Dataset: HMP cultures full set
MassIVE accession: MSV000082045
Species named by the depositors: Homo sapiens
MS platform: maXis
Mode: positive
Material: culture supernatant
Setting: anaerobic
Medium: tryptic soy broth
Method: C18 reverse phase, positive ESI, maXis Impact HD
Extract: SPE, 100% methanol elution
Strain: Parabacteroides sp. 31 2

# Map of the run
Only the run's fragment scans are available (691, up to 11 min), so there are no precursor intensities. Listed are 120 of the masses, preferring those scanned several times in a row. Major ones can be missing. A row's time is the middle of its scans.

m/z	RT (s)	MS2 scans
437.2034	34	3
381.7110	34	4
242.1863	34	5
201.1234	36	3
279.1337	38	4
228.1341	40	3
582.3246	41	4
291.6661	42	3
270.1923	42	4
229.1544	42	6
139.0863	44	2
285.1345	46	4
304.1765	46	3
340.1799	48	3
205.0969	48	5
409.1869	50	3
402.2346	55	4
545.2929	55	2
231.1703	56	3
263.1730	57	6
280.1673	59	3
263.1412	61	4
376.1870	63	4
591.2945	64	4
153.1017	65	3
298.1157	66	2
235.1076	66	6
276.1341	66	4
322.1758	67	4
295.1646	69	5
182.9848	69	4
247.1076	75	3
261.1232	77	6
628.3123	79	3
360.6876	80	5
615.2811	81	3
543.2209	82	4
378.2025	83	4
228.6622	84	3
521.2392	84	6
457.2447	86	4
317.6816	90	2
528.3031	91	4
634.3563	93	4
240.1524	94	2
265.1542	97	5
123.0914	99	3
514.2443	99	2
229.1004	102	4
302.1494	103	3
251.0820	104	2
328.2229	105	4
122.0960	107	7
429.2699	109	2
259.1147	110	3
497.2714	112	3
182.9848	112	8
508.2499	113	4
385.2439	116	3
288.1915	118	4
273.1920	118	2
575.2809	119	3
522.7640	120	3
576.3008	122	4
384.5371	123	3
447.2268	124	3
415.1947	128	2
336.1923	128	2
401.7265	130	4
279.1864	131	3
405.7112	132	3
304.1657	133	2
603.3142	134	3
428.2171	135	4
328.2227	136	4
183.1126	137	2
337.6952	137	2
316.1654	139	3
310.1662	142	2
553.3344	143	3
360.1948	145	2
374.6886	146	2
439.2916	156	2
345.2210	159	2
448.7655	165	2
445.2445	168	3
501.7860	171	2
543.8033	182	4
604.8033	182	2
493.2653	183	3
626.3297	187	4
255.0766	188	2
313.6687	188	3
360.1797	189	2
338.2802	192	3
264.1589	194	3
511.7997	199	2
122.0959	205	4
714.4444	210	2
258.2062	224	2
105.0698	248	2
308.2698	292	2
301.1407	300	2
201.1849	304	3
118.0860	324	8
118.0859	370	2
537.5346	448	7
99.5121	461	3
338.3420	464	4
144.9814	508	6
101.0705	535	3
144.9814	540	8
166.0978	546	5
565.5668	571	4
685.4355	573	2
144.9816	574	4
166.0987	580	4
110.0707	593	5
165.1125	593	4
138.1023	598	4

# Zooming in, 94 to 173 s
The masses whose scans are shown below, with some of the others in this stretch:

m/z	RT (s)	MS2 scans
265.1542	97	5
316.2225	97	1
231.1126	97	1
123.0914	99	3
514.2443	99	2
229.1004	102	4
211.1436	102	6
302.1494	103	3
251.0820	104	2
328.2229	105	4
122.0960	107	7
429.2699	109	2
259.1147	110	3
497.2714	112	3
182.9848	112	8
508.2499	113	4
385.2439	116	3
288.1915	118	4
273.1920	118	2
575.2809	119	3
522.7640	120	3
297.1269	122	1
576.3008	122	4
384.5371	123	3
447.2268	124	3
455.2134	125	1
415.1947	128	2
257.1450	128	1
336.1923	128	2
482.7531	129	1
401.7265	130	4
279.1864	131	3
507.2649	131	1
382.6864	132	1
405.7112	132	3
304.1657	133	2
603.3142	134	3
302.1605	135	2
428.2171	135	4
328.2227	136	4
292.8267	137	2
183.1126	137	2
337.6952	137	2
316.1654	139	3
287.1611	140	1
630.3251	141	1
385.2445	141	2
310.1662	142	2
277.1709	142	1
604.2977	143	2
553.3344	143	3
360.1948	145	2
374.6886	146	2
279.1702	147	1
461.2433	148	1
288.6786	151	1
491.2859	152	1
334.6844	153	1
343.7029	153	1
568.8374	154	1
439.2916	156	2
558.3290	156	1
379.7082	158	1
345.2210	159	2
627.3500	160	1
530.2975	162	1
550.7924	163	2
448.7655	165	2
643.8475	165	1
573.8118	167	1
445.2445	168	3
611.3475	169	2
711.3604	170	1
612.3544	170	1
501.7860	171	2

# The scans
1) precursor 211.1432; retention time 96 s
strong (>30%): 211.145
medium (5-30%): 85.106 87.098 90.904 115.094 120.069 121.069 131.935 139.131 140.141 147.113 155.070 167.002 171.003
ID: Best ion formula, uncertain: C11H19N2O2+. A better scan would help confirm this.

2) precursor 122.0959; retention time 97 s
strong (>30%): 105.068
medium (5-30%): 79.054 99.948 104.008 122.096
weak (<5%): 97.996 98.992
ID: Best ion formula, uncertain: C8H12N+. A better scan would help confirm this.

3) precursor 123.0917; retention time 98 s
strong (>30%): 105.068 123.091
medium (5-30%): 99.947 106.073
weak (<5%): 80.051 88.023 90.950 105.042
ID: Best ion formula, uncertain: C7H11N2+. A better scan would help confirm this.

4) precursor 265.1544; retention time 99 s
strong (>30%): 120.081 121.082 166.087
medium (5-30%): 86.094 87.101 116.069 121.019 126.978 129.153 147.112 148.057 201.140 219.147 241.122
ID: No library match. Formula: undetermined. Precursor loses CH2O2 to 219.147. By mass alone: 120.081 C8H10N+, 116.069 C5H10NO2+. Possible markers: 120.081 (phenylalanine immonium).

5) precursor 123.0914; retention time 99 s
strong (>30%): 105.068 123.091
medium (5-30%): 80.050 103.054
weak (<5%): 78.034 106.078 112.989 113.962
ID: Best ion formula, uncertain: C7H11N2+.

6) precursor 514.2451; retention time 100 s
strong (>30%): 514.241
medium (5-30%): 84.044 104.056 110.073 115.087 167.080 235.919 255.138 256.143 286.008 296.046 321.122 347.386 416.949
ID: Likely formula C21H35N7O6S ([M+H]+, ion C21H36N7O6S+). A better scan would help confirm this.

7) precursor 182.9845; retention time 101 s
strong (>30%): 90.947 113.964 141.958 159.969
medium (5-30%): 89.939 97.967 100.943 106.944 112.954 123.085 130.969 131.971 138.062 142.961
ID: Reads as inorganic or metal-containing ion. A better scan would help confirm this.

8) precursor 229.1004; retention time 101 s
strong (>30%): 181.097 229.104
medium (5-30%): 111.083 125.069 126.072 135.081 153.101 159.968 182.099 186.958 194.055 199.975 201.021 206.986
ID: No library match. Ranked ion formulas (unconfirmed): C10H17N2O2S+, score 0.28. Precursor loses CH4S to 181.097.

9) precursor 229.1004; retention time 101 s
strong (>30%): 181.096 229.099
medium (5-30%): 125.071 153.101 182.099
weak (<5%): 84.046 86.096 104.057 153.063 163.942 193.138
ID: Tentatively cyclo(methionylpropyl), CSCCC1NC(=O)C2CCCN2C1=O or a related isomer (C10H16N2O2S, [M+H]+).

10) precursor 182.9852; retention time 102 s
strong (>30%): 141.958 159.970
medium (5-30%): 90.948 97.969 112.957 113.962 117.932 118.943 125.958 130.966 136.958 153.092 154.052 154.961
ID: Reads as inorganic or metal-containing ion. A better scan would help confirm this.

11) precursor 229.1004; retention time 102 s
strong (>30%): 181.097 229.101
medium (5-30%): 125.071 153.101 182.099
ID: Tentatively cyclo(methionylpropyl), CSCCC1NC(=O)C2CCCN2C1=O or a related isomer (C10H16N2O2S, [M+H]+).

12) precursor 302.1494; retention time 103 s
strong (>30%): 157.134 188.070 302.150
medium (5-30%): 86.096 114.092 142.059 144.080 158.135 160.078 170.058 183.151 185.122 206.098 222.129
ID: Likely formula C16H19N3O3 ([M+H]+, ion C16H20N3O3+).

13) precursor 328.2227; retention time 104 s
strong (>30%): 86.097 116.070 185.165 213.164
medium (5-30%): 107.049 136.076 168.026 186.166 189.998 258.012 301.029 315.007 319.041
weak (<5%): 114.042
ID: Likely formula C16H29N3O4 ([M+H]+, ion C16H30N3O4+). Class: Carboxylic acids and derivatives.
Structure candidates for C16H29N3O4 [M+H]+, most likely first: 17% Val-Leu-Pro, CC(C)CC(NC(=O)C(N)C(C)C)C(=O)N1CCCC1C(=O)O; 11% Val-Ile-Pro, CCC(C)C(NC(=O)C(N)C(C)C)C(=O)N1CCCC1C(=O)O; 9% Ile-Val-Pro, CCC(C)C(N)C(=O)NC(C(=O)N1CCCC1C(=O)O)C(C)C; 7% Leu-Val-Pro, CC(C)CC(N)C(=O)NC(C(=O)N1CCCC1C(=O)O)C(C)C; 56% something else

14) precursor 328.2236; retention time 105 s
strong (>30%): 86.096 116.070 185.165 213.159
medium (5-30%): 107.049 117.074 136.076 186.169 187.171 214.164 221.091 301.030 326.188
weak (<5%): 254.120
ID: Likely formula C16H29N3O4 ([M+H]+, ion C16H30N3O4+).
Structure candidates for C16H29N3O4 [M+H]+, most likely first: 29% Val-Leu-Pro, CC(C)CC(NC(=O)C(N)C(C)C)C(=O)N1CCCC1C(=O)O; 14% Val-Ile-Pro, CCC(C)C(NC(=O)C(N)C(C)C)C(=O)N1CCCC1C(=O)O; 6% Ile-Val-Pro, CCC(C)C(N)C(=O)NC(C(=O)N1CCCC1C(=O)O)C(C)C; 5% Leu-Val-Pro, CC(C)CC(N)C(=O)NC(C(=O)N1CCCC1C(=O)O)C(C)C; 46% something else

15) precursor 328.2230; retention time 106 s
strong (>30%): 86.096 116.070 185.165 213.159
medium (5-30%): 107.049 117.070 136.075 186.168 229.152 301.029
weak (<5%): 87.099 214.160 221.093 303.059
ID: Likely formula C16H29N3O4 ([M+H]+, ion C16H30N3O4+). Class: Carboxylic acids and derivatives.
Structure candidates for C16H29N3O4 [M+H]+, most likely first: 10% Ile-Val-Pro, CCC(C)C(N)C(=O)NC(C(=O)N1CCCC1C(=O)O)C(C)C; 8% Val-Ile-Pro, CCC(C)C(NC(=O)C(N)C(C)C)C(=O)N1CCCC1C(=O)O; 6% Leu-Val-Pro, CC(C)CC(N)C(=O)NC(C(=O)N1CCCC1C(=O)O)C(C)C; 4% Val-Leu-Pro, CC(C)CC(NC(=O)C(N)C(C)C)C(=O)N1CCCC1C(=O)O; 72% something else

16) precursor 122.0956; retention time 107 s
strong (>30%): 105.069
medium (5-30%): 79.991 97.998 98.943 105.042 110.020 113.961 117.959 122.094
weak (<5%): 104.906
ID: Best ion formula, uncertain: C8H12N+.

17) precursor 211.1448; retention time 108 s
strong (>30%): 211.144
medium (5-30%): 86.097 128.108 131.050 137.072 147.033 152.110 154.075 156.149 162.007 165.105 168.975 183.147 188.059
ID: Likely formula C11H18N2O2 ([M+H]+, ion C11H19N2O2+).

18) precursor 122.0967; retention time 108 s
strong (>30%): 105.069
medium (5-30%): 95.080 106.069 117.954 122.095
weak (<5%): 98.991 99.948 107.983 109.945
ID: Composition C8H12N+; not identified further. Class: Benzene and substituted derivatives. A better scan would help confirm this.

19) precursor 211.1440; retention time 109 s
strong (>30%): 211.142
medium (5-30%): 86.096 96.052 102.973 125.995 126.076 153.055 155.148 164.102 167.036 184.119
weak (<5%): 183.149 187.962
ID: Likely formula C11H18N2O2 ([M+H]+, ion C11H19N2O2+).

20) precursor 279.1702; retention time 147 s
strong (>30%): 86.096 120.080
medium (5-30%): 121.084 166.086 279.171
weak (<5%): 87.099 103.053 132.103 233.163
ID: Tentatively H-Phe-Leu-OH, CC(C)CC(NC(=O)C(N)Cc1ccccc1)C(=O)O or a related isomer (C15H22N2O3, [M+H]+). Class: Carboxylic acids and derivatives.

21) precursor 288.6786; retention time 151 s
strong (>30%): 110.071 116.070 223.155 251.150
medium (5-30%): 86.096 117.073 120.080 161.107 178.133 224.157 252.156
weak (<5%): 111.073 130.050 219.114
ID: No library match. Formula: undetermined. By mass alone: 86.096 C5H12N+. Possible markers: 86.096 (leucine or isoleucine immonium).

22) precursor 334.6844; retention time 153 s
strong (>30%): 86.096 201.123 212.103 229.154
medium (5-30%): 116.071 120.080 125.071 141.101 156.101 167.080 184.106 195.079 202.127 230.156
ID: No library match. Formula: undetermined. By mass alone: 116.071 C5H10NO2+, 86.096 C5H12N+. Possible markers: 86.096 (leucine or isoleucine immonium).

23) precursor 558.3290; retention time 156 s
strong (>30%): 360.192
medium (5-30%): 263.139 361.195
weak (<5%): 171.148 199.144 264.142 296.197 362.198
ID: [M+H]+ of C29H43N5O6; probably CC(C)C(N)C(=O)NC(C(=O)N1CCCC1C(=O)N1CCCC1C(=O)NC(Cc1ccccc1)C(=O)O)C(C)C or a near isomer. Class: Polypeptides.

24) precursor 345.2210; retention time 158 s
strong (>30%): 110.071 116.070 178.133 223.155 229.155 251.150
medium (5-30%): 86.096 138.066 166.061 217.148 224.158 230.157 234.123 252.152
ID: Probably not a sample metabolite as such: magnesium adduct ion, MgC13H34N2O5Na+.

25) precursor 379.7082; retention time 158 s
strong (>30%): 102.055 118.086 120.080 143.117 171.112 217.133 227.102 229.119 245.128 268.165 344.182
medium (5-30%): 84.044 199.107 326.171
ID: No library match. Formula: undetermined. By mass alone: 118.086 C5H12NO2+, 102.055 C4H8NO2+, 84.044 C4H6NO+. Possible markers: 84.044 (glutamate or glutamine fragment).

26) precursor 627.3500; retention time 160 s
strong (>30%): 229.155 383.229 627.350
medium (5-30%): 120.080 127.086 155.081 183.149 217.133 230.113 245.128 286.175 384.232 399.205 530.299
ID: [M+H]+ of C32H46N6O7; probably Isoleucine, L-prolyl-phenylalanyl-prolylglycyl-prolyl-, CCC(C)C(NC(=O)C1CCCN1C(=O)CNC(=O)C1CCCN1C(=O)C(Cc1ccccc1)NC(=O)C1CCCN1)C(=O)O or a near isomer.

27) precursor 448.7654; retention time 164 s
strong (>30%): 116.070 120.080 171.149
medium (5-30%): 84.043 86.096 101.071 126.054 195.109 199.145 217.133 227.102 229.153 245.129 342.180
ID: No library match. Formula: undetermined. By mass alone: 116.070 C5H10NO2+, 101.071 C4H9N2O+, 86.096 C5H12N+. Possible markers: 86.096 (leucine or isoleucine immonium).

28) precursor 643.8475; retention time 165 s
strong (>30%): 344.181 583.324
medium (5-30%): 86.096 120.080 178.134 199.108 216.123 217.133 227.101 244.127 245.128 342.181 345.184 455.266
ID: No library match. Formula: undetermined. By mass alone: 86.096 C5H12N+.

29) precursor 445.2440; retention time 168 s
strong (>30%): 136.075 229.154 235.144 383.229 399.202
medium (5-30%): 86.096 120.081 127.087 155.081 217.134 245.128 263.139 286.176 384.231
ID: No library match. Ranked ion formulas (unconfirmed): C23H33N4O5+, score 0.08. Precursor loses C2H6O to 399.202. By mass alone: 127.087 C6H11N2O+, 120.081 C8H10N+, 86.096 C5H12N+.

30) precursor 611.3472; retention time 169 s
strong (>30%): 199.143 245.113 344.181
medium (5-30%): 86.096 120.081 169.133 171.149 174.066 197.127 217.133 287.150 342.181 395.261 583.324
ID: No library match. Formula: undetermined. By mass alone: 120.081 C8H10N+, 86.096 C5H12N+. Possible markers: 120.081 (phenylalanine immonium), 86.096 (leucine or isoleucine immonium).

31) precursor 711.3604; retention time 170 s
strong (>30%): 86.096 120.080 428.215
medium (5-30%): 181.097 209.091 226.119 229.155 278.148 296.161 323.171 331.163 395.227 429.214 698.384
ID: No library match. Formula: undetermined. By mass alone: 86.096 C5H12N+. Possible markers: 86.096 (leucine or isoleucine immonium).

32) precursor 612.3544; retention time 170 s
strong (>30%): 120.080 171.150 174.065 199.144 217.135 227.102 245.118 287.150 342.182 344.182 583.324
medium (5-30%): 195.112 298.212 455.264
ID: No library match. Formula: undetermined. By mass alone: 171.150 C9H19N2O+, 120.080 C8H10N+. Possible markers: 120.080 (phenylalanine immonium).

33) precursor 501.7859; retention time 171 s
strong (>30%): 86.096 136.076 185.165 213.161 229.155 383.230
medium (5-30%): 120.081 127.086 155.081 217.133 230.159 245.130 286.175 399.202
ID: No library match. Formula: undetermined. By mass alone: 120.081 C8H10N+, 86.096 C5H12N+. Possible markers: 120.081 (phenylalanine immonium), 86.096 (leucine or isoleucine immonium).

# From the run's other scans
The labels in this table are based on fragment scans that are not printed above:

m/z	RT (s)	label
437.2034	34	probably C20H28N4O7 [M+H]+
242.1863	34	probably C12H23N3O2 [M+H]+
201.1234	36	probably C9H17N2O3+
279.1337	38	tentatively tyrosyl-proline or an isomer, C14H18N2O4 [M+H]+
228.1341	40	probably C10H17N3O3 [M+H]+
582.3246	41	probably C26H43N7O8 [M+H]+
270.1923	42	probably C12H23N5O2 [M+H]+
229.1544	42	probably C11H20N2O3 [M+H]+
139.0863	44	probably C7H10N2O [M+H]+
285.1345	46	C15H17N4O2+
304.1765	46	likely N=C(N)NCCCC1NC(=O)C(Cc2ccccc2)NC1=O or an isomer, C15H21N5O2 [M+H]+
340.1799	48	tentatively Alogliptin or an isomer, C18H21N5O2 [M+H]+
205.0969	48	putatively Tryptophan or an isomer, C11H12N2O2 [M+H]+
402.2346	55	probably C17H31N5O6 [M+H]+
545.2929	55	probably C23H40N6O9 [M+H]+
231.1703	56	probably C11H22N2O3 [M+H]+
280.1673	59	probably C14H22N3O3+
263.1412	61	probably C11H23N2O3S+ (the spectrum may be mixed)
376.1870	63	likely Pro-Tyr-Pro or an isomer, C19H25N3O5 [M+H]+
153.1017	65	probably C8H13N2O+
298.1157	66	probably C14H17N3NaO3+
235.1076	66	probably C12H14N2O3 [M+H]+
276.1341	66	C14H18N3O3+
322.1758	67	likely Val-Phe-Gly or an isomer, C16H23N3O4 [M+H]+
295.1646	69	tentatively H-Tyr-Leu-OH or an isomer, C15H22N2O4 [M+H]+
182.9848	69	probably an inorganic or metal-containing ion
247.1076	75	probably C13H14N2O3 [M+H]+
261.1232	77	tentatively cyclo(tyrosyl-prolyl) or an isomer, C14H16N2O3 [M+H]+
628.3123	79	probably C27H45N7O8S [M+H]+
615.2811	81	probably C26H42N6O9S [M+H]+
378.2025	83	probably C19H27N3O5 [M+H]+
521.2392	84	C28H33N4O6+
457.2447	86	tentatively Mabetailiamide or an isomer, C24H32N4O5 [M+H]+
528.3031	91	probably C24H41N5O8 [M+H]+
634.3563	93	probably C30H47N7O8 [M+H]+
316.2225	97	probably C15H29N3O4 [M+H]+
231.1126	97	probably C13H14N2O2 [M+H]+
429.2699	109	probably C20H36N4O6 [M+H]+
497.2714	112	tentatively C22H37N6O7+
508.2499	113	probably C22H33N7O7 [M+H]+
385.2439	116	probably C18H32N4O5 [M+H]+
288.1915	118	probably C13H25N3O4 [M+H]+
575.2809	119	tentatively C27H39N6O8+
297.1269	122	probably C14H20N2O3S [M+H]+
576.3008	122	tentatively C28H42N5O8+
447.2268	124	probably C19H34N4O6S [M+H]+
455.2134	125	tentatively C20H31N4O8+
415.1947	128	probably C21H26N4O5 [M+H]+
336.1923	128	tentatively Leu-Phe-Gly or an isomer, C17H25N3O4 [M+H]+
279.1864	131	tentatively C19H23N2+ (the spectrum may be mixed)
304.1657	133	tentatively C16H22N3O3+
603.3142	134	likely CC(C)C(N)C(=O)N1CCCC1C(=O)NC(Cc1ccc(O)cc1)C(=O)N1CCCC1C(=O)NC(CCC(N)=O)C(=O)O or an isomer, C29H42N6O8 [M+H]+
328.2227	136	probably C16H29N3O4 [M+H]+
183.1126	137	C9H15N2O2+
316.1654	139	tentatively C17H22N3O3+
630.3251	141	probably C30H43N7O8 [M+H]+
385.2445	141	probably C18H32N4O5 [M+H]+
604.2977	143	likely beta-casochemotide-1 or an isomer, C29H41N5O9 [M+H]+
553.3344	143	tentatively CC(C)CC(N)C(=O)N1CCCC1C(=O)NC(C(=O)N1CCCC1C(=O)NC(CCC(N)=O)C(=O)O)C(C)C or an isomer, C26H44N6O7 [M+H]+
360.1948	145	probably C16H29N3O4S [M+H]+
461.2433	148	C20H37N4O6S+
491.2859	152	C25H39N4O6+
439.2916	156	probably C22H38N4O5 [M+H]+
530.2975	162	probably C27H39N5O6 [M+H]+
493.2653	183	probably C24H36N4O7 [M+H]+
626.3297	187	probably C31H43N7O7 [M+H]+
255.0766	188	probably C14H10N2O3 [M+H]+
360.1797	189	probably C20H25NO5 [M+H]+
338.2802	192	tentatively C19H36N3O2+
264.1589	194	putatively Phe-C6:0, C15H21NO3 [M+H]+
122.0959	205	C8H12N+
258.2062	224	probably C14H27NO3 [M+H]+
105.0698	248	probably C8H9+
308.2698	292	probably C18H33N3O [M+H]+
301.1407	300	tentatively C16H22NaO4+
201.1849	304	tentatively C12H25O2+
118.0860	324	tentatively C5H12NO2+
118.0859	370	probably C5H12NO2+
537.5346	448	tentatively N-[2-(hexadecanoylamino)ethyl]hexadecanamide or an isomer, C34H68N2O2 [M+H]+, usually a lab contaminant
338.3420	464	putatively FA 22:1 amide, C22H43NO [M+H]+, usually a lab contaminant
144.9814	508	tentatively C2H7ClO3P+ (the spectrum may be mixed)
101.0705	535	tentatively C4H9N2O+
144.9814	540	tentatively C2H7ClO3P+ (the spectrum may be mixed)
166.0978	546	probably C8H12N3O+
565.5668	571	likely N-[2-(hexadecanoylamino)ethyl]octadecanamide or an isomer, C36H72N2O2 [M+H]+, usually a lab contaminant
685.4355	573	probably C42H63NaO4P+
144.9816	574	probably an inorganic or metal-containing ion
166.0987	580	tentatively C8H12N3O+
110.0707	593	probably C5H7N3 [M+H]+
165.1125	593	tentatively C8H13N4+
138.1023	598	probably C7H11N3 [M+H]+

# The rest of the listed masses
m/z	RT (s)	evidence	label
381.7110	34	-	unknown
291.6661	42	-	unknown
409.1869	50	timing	probably [2M+H]+ of the molecule that gives 205.0969 (putatively Tryptophan or an isomer)
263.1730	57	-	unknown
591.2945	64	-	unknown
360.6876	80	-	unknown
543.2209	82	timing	probably [2M+Na]+ of the molecule that gives 261.1232 (tentatively cyclo(tyrosyl-prolyl) or an isomer)
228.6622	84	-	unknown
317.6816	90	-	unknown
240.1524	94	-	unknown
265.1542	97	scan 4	unknown
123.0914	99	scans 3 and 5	tentatively C7H11N2+
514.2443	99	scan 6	probably C21H35N7O6S [M+H]+
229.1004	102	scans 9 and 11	tentatively cyclo(methionylpropyl) or an isomer, C10H16N2O2S [M+H]+
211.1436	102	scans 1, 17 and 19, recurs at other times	probably C11H18N2O2 [M+H]+ (perhaps background, or a peak's tail)
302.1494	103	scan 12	probably C16H19N3O3 [M+H]+
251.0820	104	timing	probably [M+Na]+ of the molecule that gives 229.1004 (tentatively cyclo(methionylpropyl) or an isomer)
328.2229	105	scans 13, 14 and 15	probably C16H29N3O4 [M+H]+
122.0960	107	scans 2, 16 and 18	tentatively C8H12N+
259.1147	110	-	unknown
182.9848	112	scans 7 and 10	probably an inorganic or metal-containing ion
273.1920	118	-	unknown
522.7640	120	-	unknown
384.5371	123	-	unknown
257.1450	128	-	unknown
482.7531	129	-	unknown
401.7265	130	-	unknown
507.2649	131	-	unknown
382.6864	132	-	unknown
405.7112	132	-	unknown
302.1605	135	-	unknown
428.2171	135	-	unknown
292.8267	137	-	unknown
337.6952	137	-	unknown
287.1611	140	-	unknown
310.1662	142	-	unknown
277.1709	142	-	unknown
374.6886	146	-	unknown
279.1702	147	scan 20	tentatively H-Phe-Leu-OH or an isomer, C15H22N2O3 [M+H]+
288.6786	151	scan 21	unknown
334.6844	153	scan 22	unknown
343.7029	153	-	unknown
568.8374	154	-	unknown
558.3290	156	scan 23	likely CC(C)C(N)C(=O)NC(C(=O)N1CCCC1C(=O)N1CCCC1C(=O)NC(Cc1ccccc1)C(=O)O)C(C)C or an isomer, C29H43N5O6 [M+H]+
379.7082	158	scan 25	unknown
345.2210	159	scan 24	probably a magnesium adduct ion
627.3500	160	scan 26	likely Isoleucine, L-prolyl-phenylalanyl-prolylglycyl-prolyl- or an isomer, C32H46N6O7 [M+H]+
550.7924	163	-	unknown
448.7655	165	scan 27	unknown
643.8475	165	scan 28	unknown
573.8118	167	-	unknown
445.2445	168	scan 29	unknown
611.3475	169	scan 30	unknown
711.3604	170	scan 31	unknown
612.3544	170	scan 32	unknown
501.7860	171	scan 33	unknown
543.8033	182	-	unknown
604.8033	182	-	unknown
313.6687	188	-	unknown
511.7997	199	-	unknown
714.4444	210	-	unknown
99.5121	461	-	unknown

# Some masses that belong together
- At 48 s, 2 masses probably come from one molecule, putatively Tryptophan or an isomer (C11H12N2O2): 205.0969 [M+H]+ and 409.1869 [2M+H]+.
- At 77 s, 2 masses probably come from one molecule, tentatively cyclo(tyrosyl-prolyl) or an isomer (C14H16N2O3): 261.1232 [M+H]+ and 543.2209 [2M+Na]+.
- At 102 s, 2 masses probably come from one molecule, tentatively cyclo(methionylpropyl) or an isomer (C10H16N2O2S): 229.1004 [M+H]+ and 251.0820 [M+Na]+.